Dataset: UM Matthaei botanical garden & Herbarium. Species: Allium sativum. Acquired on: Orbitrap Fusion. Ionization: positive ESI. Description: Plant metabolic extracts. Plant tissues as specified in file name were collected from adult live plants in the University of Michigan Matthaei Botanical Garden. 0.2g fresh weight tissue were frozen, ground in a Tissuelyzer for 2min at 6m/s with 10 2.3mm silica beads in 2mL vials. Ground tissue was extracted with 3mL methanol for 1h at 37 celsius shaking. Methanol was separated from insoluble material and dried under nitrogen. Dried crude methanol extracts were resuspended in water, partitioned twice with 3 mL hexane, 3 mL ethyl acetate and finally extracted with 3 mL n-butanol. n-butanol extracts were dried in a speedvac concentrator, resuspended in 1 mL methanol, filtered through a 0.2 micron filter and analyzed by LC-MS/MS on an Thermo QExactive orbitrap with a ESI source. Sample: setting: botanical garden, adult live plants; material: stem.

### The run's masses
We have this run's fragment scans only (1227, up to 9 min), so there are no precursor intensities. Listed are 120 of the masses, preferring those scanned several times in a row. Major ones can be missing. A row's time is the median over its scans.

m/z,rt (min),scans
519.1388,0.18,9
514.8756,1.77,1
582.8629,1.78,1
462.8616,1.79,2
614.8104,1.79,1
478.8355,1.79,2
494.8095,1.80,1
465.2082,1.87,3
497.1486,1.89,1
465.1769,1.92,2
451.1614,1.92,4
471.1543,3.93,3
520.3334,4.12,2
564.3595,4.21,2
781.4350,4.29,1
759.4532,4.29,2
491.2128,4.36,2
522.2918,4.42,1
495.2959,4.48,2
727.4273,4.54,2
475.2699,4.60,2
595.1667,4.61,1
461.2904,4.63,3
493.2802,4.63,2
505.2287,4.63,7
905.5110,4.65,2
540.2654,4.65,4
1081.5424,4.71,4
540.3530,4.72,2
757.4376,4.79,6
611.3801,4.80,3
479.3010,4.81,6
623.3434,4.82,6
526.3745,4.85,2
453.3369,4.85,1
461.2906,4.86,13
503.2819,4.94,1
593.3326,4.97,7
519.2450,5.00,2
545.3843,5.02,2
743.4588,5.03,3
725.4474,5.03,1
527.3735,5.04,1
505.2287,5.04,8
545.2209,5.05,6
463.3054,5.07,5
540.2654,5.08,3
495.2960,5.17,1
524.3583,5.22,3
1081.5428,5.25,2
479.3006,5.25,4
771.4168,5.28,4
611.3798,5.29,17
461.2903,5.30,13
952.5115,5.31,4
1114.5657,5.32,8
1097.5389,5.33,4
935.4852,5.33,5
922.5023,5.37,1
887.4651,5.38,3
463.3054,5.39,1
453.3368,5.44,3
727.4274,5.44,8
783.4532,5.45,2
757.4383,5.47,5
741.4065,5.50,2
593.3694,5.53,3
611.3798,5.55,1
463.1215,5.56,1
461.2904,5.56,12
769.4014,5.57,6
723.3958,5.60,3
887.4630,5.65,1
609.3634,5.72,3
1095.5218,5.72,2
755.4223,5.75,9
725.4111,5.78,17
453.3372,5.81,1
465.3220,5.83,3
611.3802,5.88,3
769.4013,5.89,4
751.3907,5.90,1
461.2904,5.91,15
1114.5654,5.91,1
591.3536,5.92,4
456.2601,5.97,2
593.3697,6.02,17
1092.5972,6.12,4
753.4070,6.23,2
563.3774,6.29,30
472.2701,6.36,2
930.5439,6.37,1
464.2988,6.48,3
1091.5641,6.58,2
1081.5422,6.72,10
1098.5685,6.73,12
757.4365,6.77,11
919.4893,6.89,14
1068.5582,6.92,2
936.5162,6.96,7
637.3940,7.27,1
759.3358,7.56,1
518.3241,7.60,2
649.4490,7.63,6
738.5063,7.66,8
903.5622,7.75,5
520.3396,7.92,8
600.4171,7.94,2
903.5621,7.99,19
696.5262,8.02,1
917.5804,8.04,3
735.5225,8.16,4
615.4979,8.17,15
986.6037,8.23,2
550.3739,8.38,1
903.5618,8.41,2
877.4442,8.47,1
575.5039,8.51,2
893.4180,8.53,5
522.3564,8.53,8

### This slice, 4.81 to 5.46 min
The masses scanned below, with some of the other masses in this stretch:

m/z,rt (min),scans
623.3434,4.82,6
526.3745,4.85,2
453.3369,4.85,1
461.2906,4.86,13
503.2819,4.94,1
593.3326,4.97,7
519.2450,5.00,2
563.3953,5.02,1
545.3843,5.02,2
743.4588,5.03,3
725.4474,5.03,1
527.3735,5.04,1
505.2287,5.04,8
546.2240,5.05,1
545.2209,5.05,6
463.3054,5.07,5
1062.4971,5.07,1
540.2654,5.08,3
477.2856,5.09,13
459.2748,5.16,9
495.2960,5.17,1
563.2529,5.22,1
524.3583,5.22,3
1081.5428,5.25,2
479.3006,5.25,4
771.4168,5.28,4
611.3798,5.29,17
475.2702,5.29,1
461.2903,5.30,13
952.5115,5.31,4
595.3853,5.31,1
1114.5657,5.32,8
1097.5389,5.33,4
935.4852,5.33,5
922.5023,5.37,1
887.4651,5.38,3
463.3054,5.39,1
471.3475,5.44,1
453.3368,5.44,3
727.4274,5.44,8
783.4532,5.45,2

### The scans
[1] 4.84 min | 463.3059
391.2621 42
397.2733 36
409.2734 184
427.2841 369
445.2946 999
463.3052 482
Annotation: Ion formula C27H43O6+; adduct and structure open. Estimated probability 0.96. Likely class: Steroids and steroid derivatives.
Assigned peaks: m/z 391.2621 C27H35O2+; m/z 409.2734 C27H37O3+ (loss of 3 H2O); m/z 427.2841 C27H39O4+ (loss of 2 H2O); m/z 445.2946 C27H41O5+ (loss of H2O); m/z 463.3052 precursor

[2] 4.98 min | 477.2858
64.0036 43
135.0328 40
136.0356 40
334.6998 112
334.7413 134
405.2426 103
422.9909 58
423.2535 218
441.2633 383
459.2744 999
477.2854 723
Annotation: Ion formula C27H41O7+; adduct and structure open. Estimated probability 0.99. Likely class: Steroids and steroid derivatives.
Assigned peaks: m/z 405.2426 C27H33O3+; m/z 423.2535 C27H35O4+ (loss of 3 H2O); m/z 441.2633 C27H37O5+ (loss of 2 H2O); m/z 459.2744 C27H39O6+ (loss of H2O); m/z 477.2854 precursor
Ranked candidates for C27H40O7 [M+H]+: 0.08 Lucidenic acid O, C=C(CCC(=O)O)C1CC(O)C2(C)C3=C(C(=O)CC12C)C1(C)CCC(O)C(C)(CO)C1CC3O; 0.05 CC12CCC(O)C(C)(C)C1CC(O)C1=C2C(=O)CC2(C)C(C3(CO)OCCC3=O)CC(O)C12C; 0.87 not listed

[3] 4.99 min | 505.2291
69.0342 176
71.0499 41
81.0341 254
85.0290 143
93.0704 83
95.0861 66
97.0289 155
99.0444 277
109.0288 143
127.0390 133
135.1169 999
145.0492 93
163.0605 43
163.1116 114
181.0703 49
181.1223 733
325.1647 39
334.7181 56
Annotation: Ion formula C23H37O12+; adduct and structure open. Estimated probability 0.99.
Assigned peaks: m/z 69.0342 C4H5O+; m/z 71.0499 C4H7O+; m/z 81.0341 C5H5O+; m/z 85.0290 C4H5O2+; m/z 93.0704 C7H9+; m/z 95.0861 C7H11+; m/z 97.0289 C5H5O2+; m/z 99.0444 C5H7O2+; m/z 109.0288 C6H5O2+; m/z 127.0390 C6H7O3+; m/z 135.1169 C10H15+; m/z 145.0492 C6H9O4+; m/z 163.0605 C6H11O5+; m/z 163.1116 C11H15O+; m/z 181.0703 C6H13O6+; m/z 181.1223 C11H17O2+

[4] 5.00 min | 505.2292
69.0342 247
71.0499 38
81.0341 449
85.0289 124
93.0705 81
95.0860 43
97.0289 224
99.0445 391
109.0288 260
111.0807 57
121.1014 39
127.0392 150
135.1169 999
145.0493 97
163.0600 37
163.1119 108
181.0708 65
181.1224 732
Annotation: Ion formula C23H37O12+; adduct and structure open. Estimated probability 0.99.
Assigned peaks: m/z 69.0342 C4H5O+; m/z 81.0341 C5H5O+; m/z 85.0289 C4H5O2+; m/z 93.0705 C7H9+; m/z 95.0860 C7H11+; m/z 97.0289 C5H5O2+; m/z 99.0445 C5H7O2+; m/z 109.0288 C6H5O2+; m/z 111.0807 C7H11O+; m/z 127.0392 C6H7O3+; m/z 135.1169 C10H15+; m/z 145.0493 C6H9O4+; m/z 163.1119 C11H15O+; m/z 181.0708 C6H13O6+; m/z 181.1224 C11H17O2+

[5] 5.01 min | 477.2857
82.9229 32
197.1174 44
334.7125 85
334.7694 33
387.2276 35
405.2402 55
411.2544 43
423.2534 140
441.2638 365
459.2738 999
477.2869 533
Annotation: Ion formula C27H41O7+; adduct and structure open. Estimated probability 0.99. Likely class: Steroids and steroid derivatives.
Assigned peaks: m/z 197.1174 C11H17O3+; m/z 411.2544 C26H35O4+; m/z 423.2534 C27H35O4+ (loss of 3 H2O); m/z 441.2638 C27H37O5+ (loss of 2 H2O); m/z 459.2738 C27H39O6+ (loss of H2O); m/z 477.2869 precursor
Ranked candidates for C27H40O7 [M+H]+: 0.08 Lucidenic acid O, C=C(CCC(=O)O)C1CC(O)C2(C)C3=C(C(=O)CC12C)C1(C)CCC(O)C(C)(CO)C1CC3O; 0.05 CC12CCC(O)C(C)(C)C1CC(O)C1=C2C(=O)CC2(C)C(C3(CO)OCCC3=O)CC(O)C12C; 0.87 not listed

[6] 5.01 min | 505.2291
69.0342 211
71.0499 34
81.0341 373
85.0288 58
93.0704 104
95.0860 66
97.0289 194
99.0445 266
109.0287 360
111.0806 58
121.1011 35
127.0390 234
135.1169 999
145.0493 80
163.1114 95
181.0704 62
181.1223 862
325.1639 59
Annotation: Ion formula C23H37O12+; adduct and structure open. Estimated probability 0.99.
Assigned peaks: m/z 69.0342 C4H5O+; m/z 81.0341 C5H5O+; m/z 85.0288 C4H5O2+; m/z 93.0704 C7H9+; m/z 95.0860 C7H11+; m/z 97.0289 C5H5O2+; m/z 99.0445 C5H7O2+; m/z 109.0287 C6H5O2+; m/z 111.0806 C7H11O+; m/z 127.0390 C6H7O3+; m/z 135.1169 C10H15+; m/z 145.0493 C6H9O4+; m/z 163.1114 C11H15O+; m/z 181.0704 C6H13O6+; m/z 181.1223 C11H17O2+; m/z 325.1639 C17H25O6+ (loss of C6H12O6)

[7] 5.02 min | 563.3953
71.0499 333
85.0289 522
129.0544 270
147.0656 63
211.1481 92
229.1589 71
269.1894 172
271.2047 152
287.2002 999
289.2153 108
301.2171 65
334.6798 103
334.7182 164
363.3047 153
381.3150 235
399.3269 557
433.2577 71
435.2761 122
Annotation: Tentative composition C33H55O7+. Estimated probability 0.75. Likely class: Steroids and steroid derivatives.
Assigned peaks: m/z 71.0499 C4H7O+; m/z 85.0289 C4H5O2+; m/z 129.0544 C6H9O3+; m/z 147.0656 C6H11O4+; m/z 211.1481 C16H19+; m/z 229.1589 C16H21O+; m/z 269.1894 C19H25O+; m/z 271.2047 C19H27O+; m/z 287.2002 C19H27O2+; m/z 289.2153 C19H29O2+; m/z 301.2171 C20H29O2+; m/z 381.3150 C27H41O+ (loss of C6H14O6); m/z 399.3269 C27H43O2+ (loss of C6H12O5); m/z 433.2577 C25H37O6+ (loss of C8H18O); m/z 435.2761 C25H39O6+ (loss of C8H16O)

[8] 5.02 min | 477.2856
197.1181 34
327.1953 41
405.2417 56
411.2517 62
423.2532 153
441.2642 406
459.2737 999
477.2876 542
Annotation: Ion formula C27H41O7+; adduct and structure open. Estimated probability 0.99. Likely class: Steroids and steroid derivatives.
Assigned peaks: m/z 327.1953 C21H27O3+ (loss of C6H14O4); m/z 405.2417 C27H33O3+; m/z 411.2517 C26H35O4+; m/z 423.2532 C27H35O4+ (loss of 3 H2O); m/z 441.2642 C27H37O5+ (loss of 2 H2O); m/z 459.2737 C27H39O6+ (loss of H2O); m/z 477.2876 precursor
Ranked candidates for C27H40O7 [M+H]+: 0.08 Lucidenic acid O, C=C(CCC(=O)O)C1CC(O)C2(C)C3=C(C(=O)CC12C)C1(C)CCC(O)C(C)(CO)C1CC3O; 0.05 CC12CCC(O)C(C)(C)C1CC(O)C1=C2C(=O)CC2(C)C(C3(CO)OCCC3=O)CC(O)C12C; 0.87 not listed

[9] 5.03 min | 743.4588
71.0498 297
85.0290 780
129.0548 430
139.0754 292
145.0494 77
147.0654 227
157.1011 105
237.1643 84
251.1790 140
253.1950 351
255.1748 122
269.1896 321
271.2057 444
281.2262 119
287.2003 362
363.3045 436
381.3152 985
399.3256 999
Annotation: Tentatively Alliosterol 1-rhamnoside 16-galactoside, CC(C)CCC(O)C(C)C1C(OC2OC(CO)C(O)C(O)C2O)CC2C3CC=C4CC(O)CC(OC5OC(C)C(O)C(O)C5O)C4(C)C3CCC21C or a related isomer (C39H66O13, [M+H]+). Estimated probability 0.50. Likely class: Steroids and steroid derivatives.
Assigned peaks: m/z 71.0498 C4H7O+; m/z 85.0290 C4H5O2+; m/z 129.0548 C6H9O3+; m/z 139.0754 C8H11O2+; m/z 145.0494 C6H9O4+; m/z 147.0654 C6H11O4+; m/z 157.1011 C12H13+; m/z 237.1643 C18H21+; m/z 251.1790 C19H23+; m/z 253.1950 C19H25+; m/z 255.1748 C18H23O+; m/z 269.1896 C19H25O+; m/z 271.2057 C19H27O+; m/z 281.2262 C21H29+; m/z 287.2003 C19H27O2+; m/z 363.3045 C27H39+; m/z 381.3152 C27H41O+; m/z 399.3256 C27H43O2+

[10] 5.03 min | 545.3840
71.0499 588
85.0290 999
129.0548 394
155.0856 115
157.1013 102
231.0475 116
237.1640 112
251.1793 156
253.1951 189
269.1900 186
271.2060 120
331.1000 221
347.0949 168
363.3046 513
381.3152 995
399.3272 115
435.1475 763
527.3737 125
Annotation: Ion formula C33H53O6+; adduct and structure open. Estimated probability 0.96. Likely class: Steroids and steroid derivatives.
Assigned peaks: m/z 71.0499 C4H7O+; m/z 85.0290 C4H5O2+; m/z 129.0548 C6H9O3+; m/z 155.0856 C12H11+; m/z 157.1013 C12H13+; m/z 237.1640 C18H21+; m/z 251.1793 C19H23+; m/z 253.1951 C19H25+; m/z 269.1900 C19H25O+; m/z 271.2060 C19H27O+; m/z 363.3046 C27H39+ (loss of C6H14O6); m/z 381.3152 C27H41O+ (loss of C6H12O5); m/z 399.3272 C27H43O2+ (loss of C6H10O4); m/z 527.3737 C33H51O5+ (loss of H2O)

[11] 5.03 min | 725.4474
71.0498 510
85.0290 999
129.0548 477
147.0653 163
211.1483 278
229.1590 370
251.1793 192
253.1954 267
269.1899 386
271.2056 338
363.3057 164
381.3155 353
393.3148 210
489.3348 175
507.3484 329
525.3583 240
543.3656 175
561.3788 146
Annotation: Tentative composition C39H65O12+. Estimated probability 0.75. Likely class: Steroids and steroid derivatives.
Assigned peaks: m/z 71.0498 C4H7O+; m/z 85.0290 C4H5O2+; m/z 129.0548 C6H9O3+; m/z 147.0653 C6H11O4+; m/z 211.1483 C16H19+; m/z 229.1590 C16H21O+; m/z 251.1793 C19H23+; m/z 253.1954 C19H25+; m/z 269.1899 C19H25O+; m/z 271.2056 C19H27O+; m/z 363.3057 C27H39+; m/z 381.3155 C27H41O+; m/z 393.3148 C28H41O+; m/z 561.3788 C33H53O7+ (loss of C6H12O5)
Ranked candidates for C39H64O12 [M+H]+: 0.09 CC1CCC2(OC1)OC1CC3C4CC(OC5OC(C)C(O)C(OC6OC(C)C(O)C(O)C6O)C5O)C5CC(O)CCC5(C)C4CCC3(C)C1C2C; 0.09 Torvonin A, CC1CCC2(OC1)OC1CC3C4CC(O)C5CC(OC6OC(C)C(O)C(O)C6OC6OC(C)C(O)C(O)C6O)CCC5(C)C4CCC3(C)C1C2C; 0.05 Asparanin B6, CC1CCC2(OC1)OC1CC3C4CCC5CC(OC6OC(CO)C(O)C(O)C6OC6OC(C)C(O)C(O)C6O)CCC5(C)C4CCC3(C)C1C2C; 0.04 CC1CCC2(OC1)OC1CC3C4CCC5CC(OC6OC(CO)C(OC7OC(C)C(O)C(O)C7O)C(O)C6O)CCC5(C)C4CCC3(C)C1C2C; 0.04 CC1CCC(C(C)C2C(O)CC3C4CC=C5CC(OC6OC(CO)C(O)C(O)C6OC6OC(C)C(O)C(O)C6O)CCC5(C)C4CCC32C)OC1; 0.69 not listed

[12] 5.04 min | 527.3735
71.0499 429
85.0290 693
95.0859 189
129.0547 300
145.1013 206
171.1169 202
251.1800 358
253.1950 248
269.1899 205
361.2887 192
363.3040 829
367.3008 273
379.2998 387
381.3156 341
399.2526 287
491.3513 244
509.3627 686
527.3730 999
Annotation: Ion formula C33H51O5+; adduct and structure open. Estimated probability 0.99.
Assigned peaks: m/z 71.0499 C4H7O+; m/z 85.0290 C4H5O2+; m/z 95.0859 C7H11+; m/z 129.0547 C6H9O3+; m/z 145.1013 C11H13+; m/z 171.1169 C13H15+; m/z 251.1800 C19H23+; m/z 253.1950 C19H25+; m/z 269.1899 C19H25O+; m/z 361.2887 C27H37+ (loss of C6H14O5); m/z 363.3040 C27H39+ (loss of C6H12O5); m/z 367.3008 C26H39O+ (loss of C7H12O4); m/z 379.2998 C27H39O+ (loss of C6H12O4); m/z 381.3156 C27H41O+ (loss of C6H10O4); m/z 399.2526 C25H35O4+ (loss of C8H16O); m/z 491.3513 C33H47O3+ (loss of 2 H2O); m/z 509.3627 C33H49O4+ (loss of H2O); m/z 527.3730 precursor

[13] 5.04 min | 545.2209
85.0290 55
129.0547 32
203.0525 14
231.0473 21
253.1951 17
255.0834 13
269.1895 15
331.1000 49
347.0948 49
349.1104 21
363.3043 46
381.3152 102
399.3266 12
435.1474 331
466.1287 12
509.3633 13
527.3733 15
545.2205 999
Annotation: Likely formula C23H38O13 ([M+Na]+, ion C23H38NaO13+). This scan alone may not settle the call. Estimated probability 0.72.
Assigned peaks: m/z 85.0290 C4H5O2+; m/z 129.0547 C6H9O3+; m/z 203.0525 C6H12NaO6+; m/z 231.0473 C7H12NaO7+; m/z 253.1951 C19H25+; m/z 255.0834 C10H16NaO6+; m/z 269.1895 C19H25O+; m/z 331.1000 C12H20NaO9+; m/z 347.0948 C12H20NaO10+ (loss of C11H18O3); m/z 349.1104 C12H22NaO10+ (loss of C11H16O3); m/z 435.1474 C16H28NaO12+ (loss of C7H10O); m/z 545.2205 precursor
Ranked candidates for C23H38O13 [M+Na]+: 0.30 CC=CC=C(C)C(O)C(C)(C)C(=O)OC1C(CO)OC(OC2C(O)C(O)C(O)C(O)C2O)C(O)C1O; 0.70 not listed

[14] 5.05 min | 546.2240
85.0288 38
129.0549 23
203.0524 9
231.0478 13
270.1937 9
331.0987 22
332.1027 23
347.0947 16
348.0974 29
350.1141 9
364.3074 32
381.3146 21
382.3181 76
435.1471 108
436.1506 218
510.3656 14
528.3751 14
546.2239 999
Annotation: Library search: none. No confident formula. Low-mass fragments fit 129.0549 C6H9O3+, 85.0288 C4H5O2+.

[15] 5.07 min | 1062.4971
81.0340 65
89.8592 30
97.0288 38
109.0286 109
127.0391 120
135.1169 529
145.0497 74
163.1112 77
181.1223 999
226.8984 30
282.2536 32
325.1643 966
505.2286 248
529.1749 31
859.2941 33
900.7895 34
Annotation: Likely formula C23H38O13 ([2M+NH4]+, ion C46H80NO26+). Another ion of the same compound would help confirm this. Estimated probability 0.72.
Assigned peaks: m/z 81.0340 C5H5O+; m/z 109.0286 C6H5O2+; m/z 127.0391 C6H7O3+; m/z 135.1169 C10H15+; m/z 145.0497 C6H9O4+; m/z 163.1112 C11H15O+; m/z 181.1223 C11H17O2+; m/z 325.1643 C17H25O6+; m/z 505.2286 C23H37O12+

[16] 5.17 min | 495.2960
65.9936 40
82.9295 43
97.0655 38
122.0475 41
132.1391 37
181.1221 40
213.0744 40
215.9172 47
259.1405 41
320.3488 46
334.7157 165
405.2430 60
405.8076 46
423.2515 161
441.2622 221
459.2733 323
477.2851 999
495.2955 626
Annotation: Tentative composition C27H43O8+. Estimated probability 0.73.
Assigned peaks: m/z 181.1221 C11H17O2+; m/z 405.2430 C27H33O3+; m/z 423.2515 C27H35O4+; m/z 441.2622 C27H37O5+ (loss of 3 H2O); m/z 459.2733 C27H39O6+ (loss of 2 H2O); m/z 477.2851 C27H41O7+ (loss of H2O); m/z 495.2955 precursor

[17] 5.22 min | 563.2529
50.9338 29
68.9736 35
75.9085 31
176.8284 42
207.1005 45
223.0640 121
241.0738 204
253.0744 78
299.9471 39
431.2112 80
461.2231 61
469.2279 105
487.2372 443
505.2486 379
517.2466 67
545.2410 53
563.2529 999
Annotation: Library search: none. Tentative formulas, best first: C27H39N4O7S+, score 0.29; C21H40N4NaO12+, score 0.21. Losses from the precursor: H2O to 545.2410, CH2O2 to 517.2466, C5H8O4 to 431.2112.

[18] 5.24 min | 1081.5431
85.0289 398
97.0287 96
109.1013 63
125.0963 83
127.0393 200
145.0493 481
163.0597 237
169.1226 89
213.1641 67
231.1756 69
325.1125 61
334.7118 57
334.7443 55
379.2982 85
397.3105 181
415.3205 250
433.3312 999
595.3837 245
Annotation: Tentatively CC(CCC1(O)OC2CC3C4CCC5CC(OC6OC(CO)C(OC7OC(CO)C(O)C(O)C7OC7OC(CO)C(O)C(O)C7O)C(O)C6O)C(O)CC5(C)C4CCC3(C)C2C1C)COC1OC(CO)C(O)C(O)C1O or a related isomer (C51H86O25, [M+H-H2O]+). Estimated probability 0.51. Likely class: Steroids and steroid derivatives.
Assigned peaks: m/z 85.0289 C4H5O2+; m/z 97.0287 C5H5O2+; m/z 109.1013 C8H13+; m/z 125.0963 C8H13O+; m/z 127.0393 C6H7O3+; m/z 145.0493 C6H9O4+; m/z 163.0597 C6H11O5+; m/z 169.1226 C10H17O2+; m/z 213.1641 C16H21+; m/z 231.1756 C16H23O+; m/z 325.1125 C12H21O10+; m/z 379.2982 C27H39O+; m/z 397.3105 C27H41O2+; m/z 415.3205 C27H43O3+; m/z 433.3312 C27H45O4+; m/z 595.3837 C33H55O9+

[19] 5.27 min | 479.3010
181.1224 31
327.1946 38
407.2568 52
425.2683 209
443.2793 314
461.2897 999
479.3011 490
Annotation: Likely formula C27H42O7 ([M+H]+, ion C27H43O7+). Estimated probability 0.72.
Assigned peaks: m/z 407.2568 C27H35O3+; m/z 425.2683 C27H37O4+ (loss of 3 H2O); m/z 443.2793 C27H39O5+ (loss of 2 H2O); m/z 461.2897 C27H41O6+ (loss of H2O); m/z 479.3011 precursor

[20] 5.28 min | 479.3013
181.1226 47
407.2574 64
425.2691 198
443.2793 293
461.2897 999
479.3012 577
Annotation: Likely formula C27H42O7 ([M+H]+, ion C27H43O7+). Estimated probability 0.71.
Assigned peaks: m/z 181.1226 C11H17O2+; m/z 407.2574 C27H35O3+; m/z 425.2691 C27H37O4+ (loss of 3 H2O); m/z 443.2793 C27H39O5+ (loss of 2 H2O); m/z 461.2897 C27H41O6+ (loss of H2O); m/z 479.3012 precursor

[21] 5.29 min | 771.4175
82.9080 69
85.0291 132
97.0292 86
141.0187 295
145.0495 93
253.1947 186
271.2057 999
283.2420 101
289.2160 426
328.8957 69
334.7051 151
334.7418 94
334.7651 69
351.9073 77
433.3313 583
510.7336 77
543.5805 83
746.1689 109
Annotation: Likely formula C39H62O15 ([M+H]+, ion C39H63O15+). Estimated probability 0.72. Likely class: Steroids and steroid derivatives.
Assigned peaks: m/z 85.0291 C4H5O2+; m/z 97.0292 C5H5O2+; m/z 141.0187 C6H5O4+; m/z 145.0495 C6H9O4+; m/z 253.1947 C19H25+; m/z 271.2057 C19H27O+; m/z 283.2420 C21H31+; m/z 289.2160 C19H29O2+; m/z 433.3313 C27H45O4+

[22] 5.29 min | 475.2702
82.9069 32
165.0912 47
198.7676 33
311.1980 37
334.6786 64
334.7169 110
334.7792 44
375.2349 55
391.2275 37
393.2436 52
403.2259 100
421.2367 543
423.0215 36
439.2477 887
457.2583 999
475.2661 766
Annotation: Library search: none. Tentative formulas, best first: C27H39O7+, score 0.81; C28H35N4O3+, score 0.17. If right, neutral C27H38O7, [M+H]+. Under C27H39O7+: assigned ions: 457.2583 C27H37O6+, 439.2477 C27H35O5+, 421.2367 C27H33O4+, 403.2259 C27H31O3+, 393.2436 C26H33O3+, 165.0912 C10H13O2+. Losses from the precursor: H2O to 457.2583.

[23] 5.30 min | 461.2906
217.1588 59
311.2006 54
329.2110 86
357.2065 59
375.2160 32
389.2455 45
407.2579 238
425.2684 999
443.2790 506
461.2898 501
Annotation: Comes out with scan 19, and the two masses fit one molecule, C27H42O7, as [M+H]+ there and [M+H-H2O]+ here. So this ion is probably C27H41O6+.
Assigned peaks: m/z 217.1588 C15H21O+; m/z 311.2006 C21H27O2+ (loss of C6H14O4); m/z 329.2110 C21H29O3+ (loss of C6H12O3); m/z 357.2065 C22H29O4+ (loss of C5H12O2); m/z 407.2579 C27H35O3+ (loss of 3 H2O); m/z 425.2684 C27H37O4+ (loss of 2 H2O); m/z 443.2790 C27H39O5+ (loss of H2O); m/z 461.2898 precursor

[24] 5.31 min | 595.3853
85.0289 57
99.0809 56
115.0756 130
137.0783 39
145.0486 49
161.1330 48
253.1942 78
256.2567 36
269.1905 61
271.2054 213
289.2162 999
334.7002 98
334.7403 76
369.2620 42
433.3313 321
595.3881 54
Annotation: Likely formula C33H54O9 ([M+H]+, ion C33H55O9+). Estimated probability 0.87. Likely class: Steroids and steroid derivatives.
Assigned peaks: m/z 85.0289 C4H5O2+; m/z 99.0809 C6H11O+; m/z 115.0756 C6H11O2+; m/z 161.1330 C12H17+; m/z 253.1942 C19H25+; m/z 269.1905 C19H25O+; m/z 271.2054 C19H27O+; m/z 289.2162 C19H29O2+; m/z 369.2620 C21H37O5+; m/z 433.3313 C27H45O4+ (loss of C6H10O5); m/z 595.3881 precursor

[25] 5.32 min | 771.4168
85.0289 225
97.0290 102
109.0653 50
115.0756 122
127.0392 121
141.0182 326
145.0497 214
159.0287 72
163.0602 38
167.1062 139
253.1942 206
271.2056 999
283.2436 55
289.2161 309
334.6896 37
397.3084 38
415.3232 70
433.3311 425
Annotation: Likely formula C39H62O15 ([M+H]+, ion C39H63O15+). Estimated probability 0.74. Likely class: Steroids and steroid derivatives.
Assigned peaks: m/z 85.0289 C4H5O2+; m/z 97.0290 C5H5O2+; m/z 109.0653 C7H9O+; m/z 115.0756 C6H11O2+; m/z 127.0392 C6H7O3+; m/z 141.0182 C6H5O4+; m/z 145.0497 C6H9O4+; m/z 159.0287 C6H7O5+; m/z 167.1062 C10H15O2+; m/z 253.1942 C19H25+; m/z 271.2056 C19H27O+; m/z 283.2436 C21H31+; m/z 289.2161 C19H29O2+; m/z 415.3232 C27H43O3+; m/z 433.3311 C27H45O4+

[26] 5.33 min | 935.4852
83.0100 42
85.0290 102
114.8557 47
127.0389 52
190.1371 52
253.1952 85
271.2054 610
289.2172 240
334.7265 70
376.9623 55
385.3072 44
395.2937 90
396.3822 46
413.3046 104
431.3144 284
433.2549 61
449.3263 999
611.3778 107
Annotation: Likely formula C45H74O20 ([M+H]+, ion C45H75O20+). Estimated probability 0.75. Likely class: Steroids and steroid derivatives.
Assigned peaks: m/z 85.0290 C4H5O2+; m/z 127.0389 C6H7O3+; m/z 253.1952 C19H25+; m/z 271.2054 C19H27O+; m/z 289.2172 C19H29O2+; m/z 395.2937 C27H39O2+; m/z 413.3046 C27H41O3+; m/z 431.3144 C27H43O4+; m/z 433.2549 C32H33O+; m/z 449.3263 C27H45O5+; m/z 611.3778 C33H55O10+

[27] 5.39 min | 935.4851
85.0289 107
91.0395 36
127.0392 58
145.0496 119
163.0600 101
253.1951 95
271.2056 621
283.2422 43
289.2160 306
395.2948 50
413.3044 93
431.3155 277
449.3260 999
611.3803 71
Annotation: Likely formula C45H74O20 ([M+H]+, ion C45H75O20+). Estimated probability 0.75. Likely class: Steroids and steroid derivatives.
Assigned peaks: m/z 85.0289 C4H5O2+; m/z 127.0392 C6H7O3+; m/z 145.0496 C6H9O4+; m/z 163.0600 C6H11O5+; m/z 253.1951 C19H25+; m/z 271.2056 C19H27O+; m/z 283.2422 C21H31+; m/z 289.2160 C19H29O2+; m/z 395.2948 C27H39O2+; m/z 413.3044 C27H41O3+; m/z 431.3155 C27H43O4+; m/z 449.3260 C27H45O5+; m/z 611.3803 C33H55O10+

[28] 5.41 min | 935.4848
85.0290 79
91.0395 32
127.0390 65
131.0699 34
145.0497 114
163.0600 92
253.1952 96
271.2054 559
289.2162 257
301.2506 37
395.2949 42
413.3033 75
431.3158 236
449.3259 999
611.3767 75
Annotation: Likely formula C45H74O20 ([M+H]+, ion C45H75O20+). Estimated probability 0.76. Likely class: Steroids and steroid derivatives.
Assigned peaks: m/z 85.0290 C4H5O2+; m/z 127.0390 C6H7O3+; m/z 145.0497 C6H9O4+; m/z 163.0600 C6H11O5+; m/z 253.1952 C19H25+; m/z 271.2054 C19H27O+; m/z 289.2162 C19H29O2+; m/z 395.2949 C27H39O2+; m/z 413.3033 C27H41O3+; m/z 431.3158 C27H43O4+; m/z 449.3259 C27H45O5+; m/z 611.3767 C33H55O10+

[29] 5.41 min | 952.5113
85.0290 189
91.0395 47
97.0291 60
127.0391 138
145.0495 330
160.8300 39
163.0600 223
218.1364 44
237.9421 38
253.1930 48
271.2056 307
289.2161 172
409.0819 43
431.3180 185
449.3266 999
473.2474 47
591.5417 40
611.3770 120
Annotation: Appears at about the same time as scan 26, and the two masses fit one molecule, C45H74O20, as [M+H]+ there and [M+NH4]+ here. The ion is then C45H78NO20+.
Assigned peaks: m/z 85.0290 C4H5O2+; m/z 91.0395 C3H7O3+; m/z 97.0291 C5H5O2+; m/z 127.0391 C6H7O3+; m/z 145.0495 C6H9O4+; m/z 163.0600 C6H11O5+; m/z 271.2056 C19H27O+; m/z 289.2161 C19H29O2+; m/z 409.0819 C11H21O16+; m/z 449.3266 C27H45O5+; m/z 473.2474 C34H33O2+; m/z 611.3770 C33H55O10+

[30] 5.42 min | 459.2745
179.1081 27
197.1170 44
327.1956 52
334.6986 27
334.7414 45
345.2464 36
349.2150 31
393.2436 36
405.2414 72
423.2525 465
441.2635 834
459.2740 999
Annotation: Ion formula C27H39O6+; adduct and structure open. Estimated probability 0.99.
Assigned peaks: m/z 197.1170 C11H17O3+; m/z 327.1956 C21H27O3+ (loss of C6H12O3); m/z 393.2436 C26H33O3+; m/z 405.2414 C27H33O3+ (loss of 3 H2O); m/z 423.2525 C27H35O4+ (loss of 2 H2O); m/z 441.2635 C27H37O5+ (loss of H2O); m/z 459.2740 precursor

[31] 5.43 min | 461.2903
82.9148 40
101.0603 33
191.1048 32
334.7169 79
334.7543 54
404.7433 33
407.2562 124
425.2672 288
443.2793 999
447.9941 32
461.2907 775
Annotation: Appears at about the same time as scan 19, and together they fit one molecule, C27H42O7, as [M+H]+ there and [M+H-H2O]+ here. That would make the ion C27H41O6+.
Assigned peaks: m/z 425.2672 C27H37O4+ (loss of 2 H2O); m/z 443.2793 C27H39O5+ (loss of H2O); m/z 461.2907 precursor

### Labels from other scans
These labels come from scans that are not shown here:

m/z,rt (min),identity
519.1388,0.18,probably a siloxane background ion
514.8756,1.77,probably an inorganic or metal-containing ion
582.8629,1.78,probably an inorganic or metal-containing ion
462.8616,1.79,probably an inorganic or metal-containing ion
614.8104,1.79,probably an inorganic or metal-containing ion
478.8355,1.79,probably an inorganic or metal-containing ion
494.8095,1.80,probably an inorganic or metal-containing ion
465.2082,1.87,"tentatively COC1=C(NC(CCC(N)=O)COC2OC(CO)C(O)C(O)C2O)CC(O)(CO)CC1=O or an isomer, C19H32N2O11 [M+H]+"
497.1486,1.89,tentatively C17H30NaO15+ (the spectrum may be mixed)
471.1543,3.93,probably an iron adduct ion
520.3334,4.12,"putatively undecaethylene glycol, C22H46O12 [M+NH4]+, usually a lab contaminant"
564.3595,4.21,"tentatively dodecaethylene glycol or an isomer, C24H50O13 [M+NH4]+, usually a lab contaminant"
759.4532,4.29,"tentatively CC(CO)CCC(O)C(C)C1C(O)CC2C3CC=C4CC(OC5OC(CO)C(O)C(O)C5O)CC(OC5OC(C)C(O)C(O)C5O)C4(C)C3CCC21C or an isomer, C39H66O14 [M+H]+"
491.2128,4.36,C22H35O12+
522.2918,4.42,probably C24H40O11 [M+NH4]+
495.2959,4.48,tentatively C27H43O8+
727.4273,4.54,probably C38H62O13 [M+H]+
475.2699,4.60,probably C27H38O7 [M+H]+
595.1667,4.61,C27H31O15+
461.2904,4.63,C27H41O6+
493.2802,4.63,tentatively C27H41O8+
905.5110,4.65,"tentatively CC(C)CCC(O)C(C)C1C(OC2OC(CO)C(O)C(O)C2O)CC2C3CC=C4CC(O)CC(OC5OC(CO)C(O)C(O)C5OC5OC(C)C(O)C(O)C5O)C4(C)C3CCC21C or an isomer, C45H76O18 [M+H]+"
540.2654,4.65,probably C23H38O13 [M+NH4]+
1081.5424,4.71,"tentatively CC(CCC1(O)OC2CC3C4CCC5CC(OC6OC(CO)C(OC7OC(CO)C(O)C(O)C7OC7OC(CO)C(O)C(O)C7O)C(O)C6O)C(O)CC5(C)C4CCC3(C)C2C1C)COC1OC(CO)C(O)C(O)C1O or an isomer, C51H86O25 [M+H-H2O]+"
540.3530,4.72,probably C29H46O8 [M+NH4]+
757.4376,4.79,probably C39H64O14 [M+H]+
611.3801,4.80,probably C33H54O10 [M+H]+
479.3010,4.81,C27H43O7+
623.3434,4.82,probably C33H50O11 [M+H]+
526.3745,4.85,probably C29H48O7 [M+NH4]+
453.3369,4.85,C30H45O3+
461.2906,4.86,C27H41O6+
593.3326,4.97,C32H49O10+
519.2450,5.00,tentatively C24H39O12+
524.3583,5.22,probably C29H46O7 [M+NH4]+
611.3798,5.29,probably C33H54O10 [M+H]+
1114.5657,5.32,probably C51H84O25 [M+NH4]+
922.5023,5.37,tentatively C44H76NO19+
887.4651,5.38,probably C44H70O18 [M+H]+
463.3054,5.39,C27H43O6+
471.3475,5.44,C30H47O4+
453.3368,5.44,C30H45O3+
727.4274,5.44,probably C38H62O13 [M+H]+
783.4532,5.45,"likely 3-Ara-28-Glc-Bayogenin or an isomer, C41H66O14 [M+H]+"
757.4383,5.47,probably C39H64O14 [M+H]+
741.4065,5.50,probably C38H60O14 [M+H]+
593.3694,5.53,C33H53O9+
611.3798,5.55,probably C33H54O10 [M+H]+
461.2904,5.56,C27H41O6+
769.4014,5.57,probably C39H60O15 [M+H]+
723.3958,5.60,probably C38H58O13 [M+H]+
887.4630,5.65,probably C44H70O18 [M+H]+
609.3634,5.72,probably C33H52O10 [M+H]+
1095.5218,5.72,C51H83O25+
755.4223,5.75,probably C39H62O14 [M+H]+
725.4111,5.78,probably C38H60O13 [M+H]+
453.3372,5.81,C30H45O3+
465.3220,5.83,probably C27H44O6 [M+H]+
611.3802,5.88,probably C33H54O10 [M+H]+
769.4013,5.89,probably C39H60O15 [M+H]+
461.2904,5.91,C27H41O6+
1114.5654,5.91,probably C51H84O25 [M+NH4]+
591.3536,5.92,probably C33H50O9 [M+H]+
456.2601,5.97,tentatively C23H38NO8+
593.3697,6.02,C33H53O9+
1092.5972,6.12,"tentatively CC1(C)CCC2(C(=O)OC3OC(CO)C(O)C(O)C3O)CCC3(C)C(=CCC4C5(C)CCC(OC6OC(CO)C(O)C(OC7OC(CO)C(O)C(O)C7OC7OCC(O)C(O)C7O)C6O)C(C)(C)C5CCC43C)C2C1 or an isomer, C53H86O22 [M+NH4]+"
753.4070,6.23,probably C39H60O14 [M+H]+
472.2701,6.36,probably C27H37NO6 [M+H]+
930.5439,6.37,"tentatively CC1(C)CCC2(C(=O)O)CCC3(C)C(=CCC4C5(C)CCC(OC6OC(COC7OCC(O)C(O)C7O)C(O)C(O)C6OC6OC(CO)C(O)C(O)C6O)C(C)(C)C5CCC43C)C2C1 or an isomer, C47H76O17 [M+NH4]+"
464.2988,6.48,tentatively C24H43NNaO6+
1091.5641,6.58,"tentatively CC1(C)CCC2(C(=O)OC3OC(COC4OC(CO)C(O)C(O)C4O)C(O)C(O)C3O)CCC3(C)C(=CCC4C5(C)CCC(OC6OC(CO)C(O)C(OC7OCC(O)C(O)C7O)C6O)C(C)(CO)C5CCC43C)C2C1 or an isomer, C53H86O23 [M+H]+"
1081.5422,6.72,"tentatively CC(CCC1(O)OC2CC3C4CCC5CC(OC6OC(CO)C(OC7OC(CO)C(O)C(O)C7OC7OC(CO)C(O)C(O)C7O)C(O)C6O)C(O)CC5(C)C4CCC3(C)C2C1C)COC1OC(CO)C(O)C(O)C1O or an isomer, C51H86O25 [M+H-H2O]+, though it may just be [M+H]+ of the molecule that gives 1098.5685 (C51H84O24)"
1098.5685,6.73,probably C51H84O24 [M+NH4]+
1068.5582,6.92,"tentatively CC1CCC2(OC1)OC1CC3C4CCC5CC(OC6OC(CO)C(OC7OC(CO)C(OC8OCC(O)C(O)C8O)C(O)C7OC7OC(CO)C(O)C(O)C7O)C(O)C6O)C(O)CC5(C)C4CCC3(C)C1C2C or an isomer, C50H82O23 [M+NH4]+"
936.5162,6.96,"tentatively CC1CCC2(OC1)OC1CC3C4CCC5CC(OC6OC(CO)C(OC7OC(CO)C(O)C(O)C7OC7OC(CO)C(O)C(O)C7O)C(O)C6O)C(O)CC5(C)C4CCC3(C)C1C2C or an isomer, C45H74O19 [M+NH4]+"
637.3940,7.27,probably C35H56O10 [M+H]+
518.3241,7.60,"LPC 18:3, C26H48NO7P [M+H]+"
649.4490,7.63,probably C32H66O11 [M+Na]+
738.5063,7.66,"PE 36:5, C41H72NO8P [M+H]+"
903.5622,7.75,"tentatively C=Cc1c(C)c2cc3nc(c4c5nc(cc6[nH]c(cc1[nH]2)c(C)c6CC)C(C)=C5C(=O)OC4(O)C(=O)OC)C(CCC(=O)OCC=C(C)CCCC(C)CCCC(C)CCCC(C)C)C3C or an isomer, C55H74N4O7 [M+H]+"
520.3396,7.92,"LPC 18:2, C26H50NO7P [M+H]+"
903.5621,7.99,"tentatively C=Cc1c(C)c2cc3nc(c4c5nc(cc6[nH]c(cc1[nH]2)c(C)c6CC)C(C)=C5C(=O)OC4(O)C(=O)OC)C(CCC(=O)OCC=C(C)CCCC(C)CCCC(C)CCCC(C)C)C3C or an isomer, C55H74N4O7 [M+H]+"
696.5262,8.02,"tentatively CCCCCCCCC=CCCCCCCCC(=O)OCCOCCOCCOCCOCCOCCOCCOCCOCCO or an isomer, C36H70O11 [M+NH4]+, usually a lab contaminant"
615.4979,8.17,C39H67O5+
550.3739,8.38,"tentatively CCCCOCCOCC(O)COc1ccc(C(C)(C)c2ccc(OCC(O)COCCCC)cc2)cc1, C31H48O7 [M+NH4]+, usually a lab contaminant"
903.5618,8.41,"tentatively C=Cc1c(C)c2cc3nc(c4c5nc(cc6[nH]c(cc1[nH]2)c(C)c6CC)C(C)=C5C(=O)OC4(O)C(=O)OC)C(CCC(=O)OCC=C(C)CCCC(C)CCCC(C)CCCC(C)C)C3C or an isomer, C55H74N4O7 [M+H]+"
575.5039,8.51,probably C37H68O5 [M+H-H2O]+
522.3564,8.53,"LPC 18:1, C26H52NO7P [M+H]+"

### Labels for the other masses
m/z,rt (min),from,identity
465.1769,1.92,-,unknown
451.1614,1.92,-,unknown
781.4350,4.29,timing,probably [M+Na]+ of the molecule that gives 759.4532 (C39H66O14)
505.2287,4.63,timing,probably [M+H-H2O]+ of the molecule that gives 540.2654 (C23H38O13)
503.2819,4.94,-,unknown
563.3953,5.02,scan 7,tentatively C33H55O7+
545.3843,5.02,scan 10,C33H53O6+
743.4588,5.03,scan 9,"tentatively Alliosterol 1-rhamnoside 16-galactoside or an isomer, C39H66O13 [M+H]+"
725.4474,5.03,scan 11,tentatively C39H65O12+
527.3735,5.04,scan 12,C33H51O5+
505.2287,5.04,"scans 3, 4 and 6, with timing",probably [M+H-H2O]+ of the molecule that gives 1062.4971 (C23H38O13)
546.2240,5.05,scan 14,unknown
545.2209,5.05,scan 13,probably C23H38O13 [M+Na]+
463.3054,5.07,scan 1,C27H43O6+
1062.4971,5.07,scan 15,probably C23H38O13 [2M+NH4]+
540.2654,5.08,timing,probably [M+NH4]+ of the molecule that gives 545.2209 (C23H38O13)
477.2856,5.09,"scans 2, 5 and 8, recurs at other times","C27H41O7+ (perhaps background, or a peak's tail)"
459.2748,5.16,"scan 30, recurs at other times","C27H39O6+ (perhaps background, or a peak's tail)"
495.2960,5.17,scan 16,tentatively C27H43O8+
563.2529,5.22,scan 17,unknown
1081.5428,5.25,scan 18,"tentatively CC(CCC1(O)OC2CC3C4CCC5CC(OC6OC(CO)C(OC7OC(CO)C(O)C(O)C7OC7OC(CO)C(O)C(O)C7O)C(O)C6O)C(O)CC5(C)C4CCC3(C)C2C1C)COC1OC(CO)C(O)C(O)C1O or an isomer, C51H86O25 [M+H-H2O]+"
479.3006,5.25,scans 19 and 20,probably C27H42O7 [M+H]+
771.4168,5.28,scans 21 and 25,probably C39H62O15 [M+H]+
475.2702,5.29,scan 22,unknown
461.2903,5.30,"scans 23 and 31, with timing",probably [M+H-H2O]+ of the molecule that gives 479.3006 (C27H42O7)
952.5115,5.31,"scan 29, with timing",probably [M+NH4]+ of the molecule that gives 935.4852 (C45H74O20)
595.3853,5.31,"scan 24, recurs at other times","probably C33H54O9 [M+H]+ (perhaps background, or a peak's tail)"
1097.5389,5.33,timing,probably [M+H]+ of the molecule that gives 1114.5657 (C51H84O25)
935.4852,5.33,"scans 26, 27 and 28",probably C45H74O20 [M+H]+
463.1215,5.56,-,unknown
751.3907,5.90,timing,probably [M+H-H2O]+ of the molecule that gives 769.4013 (C39H60O15)
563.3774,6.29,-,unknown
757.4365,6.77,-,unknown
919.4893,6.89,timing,probably [M+H]+ of the molecule that gives 936.5162 (C45H74O19)
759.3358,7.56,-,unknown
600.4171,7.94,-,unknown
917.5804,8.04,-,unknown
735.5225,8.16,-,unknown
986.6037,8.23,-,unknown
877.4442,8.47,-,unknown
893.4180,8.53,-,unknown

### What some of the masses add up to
- At 4.29 min, 2 masses probably come from one molecule, tentatively CC(CO)CCC(O)C(C)C1C(O)CC2C3CC=C4CC(OC5OC(CO)C(O)C(O)C5O)CC(OC5OC(C)C(O)C(O)C5O)C4(C)C3CCC21C or an isomer (C39H66O14): 759.4532 [M+H]+ and 781.4350 [M+Na]+.
- At 4.65 min, 2 masses probably come from one molecule, C23H38O13: 540.2654 [M+NH4]+ and 505.2287 [M+H-H2O]+.
- At 5.05 min, 2 masses probably come from one molecule, C23H38O13: 545.2209 [M+Na]+ and 540.2654 [M+NH4]+.
- At 5.07 min, 2 masses probably come from one molecule, C23H38O13: 1062.4971 [2M+NH4]+ and 505.2287 [M+H-H2O]+.
- At 5.25 min, 2 masses probably come from one molecule, C27H42O7: 479.3006 [M+H]+ and 461.2903 [M+H-H2O]+.
- At 5.32 min, 2 masses probably come from one molecule, C51H84O25: 1114.5657 [M+NH4]+ and 1097.5389 [M+H]+.
- At 5.33 min, 2 masses probably come from one molecule, C45H74O20: 935.4852 [M+H]+ and 952.5115 [M+NH4]+.
- At 5.89 min, 2 masses probably come from one molecule, C39H60O15: 769.4013 [M+H]+ and 751.3907 [M+H-H2O]+.
- At 6.96 min, 2 masses probably come from one molecule, tentatively CC1CCC2(OC1)OC1CC3C4CCC5CC(OC6OC(CO)C(OC7OC(CO)C(O)C(O)C7OC7OC(CO)C(O)C(O)C7O)C(O)C6O)C(O)CC5(C)C4CCC3(C)C1C2C or an isomer (C45H74O19): 936.5162 [M+NH4]+ and 919.4893 [M+H]+.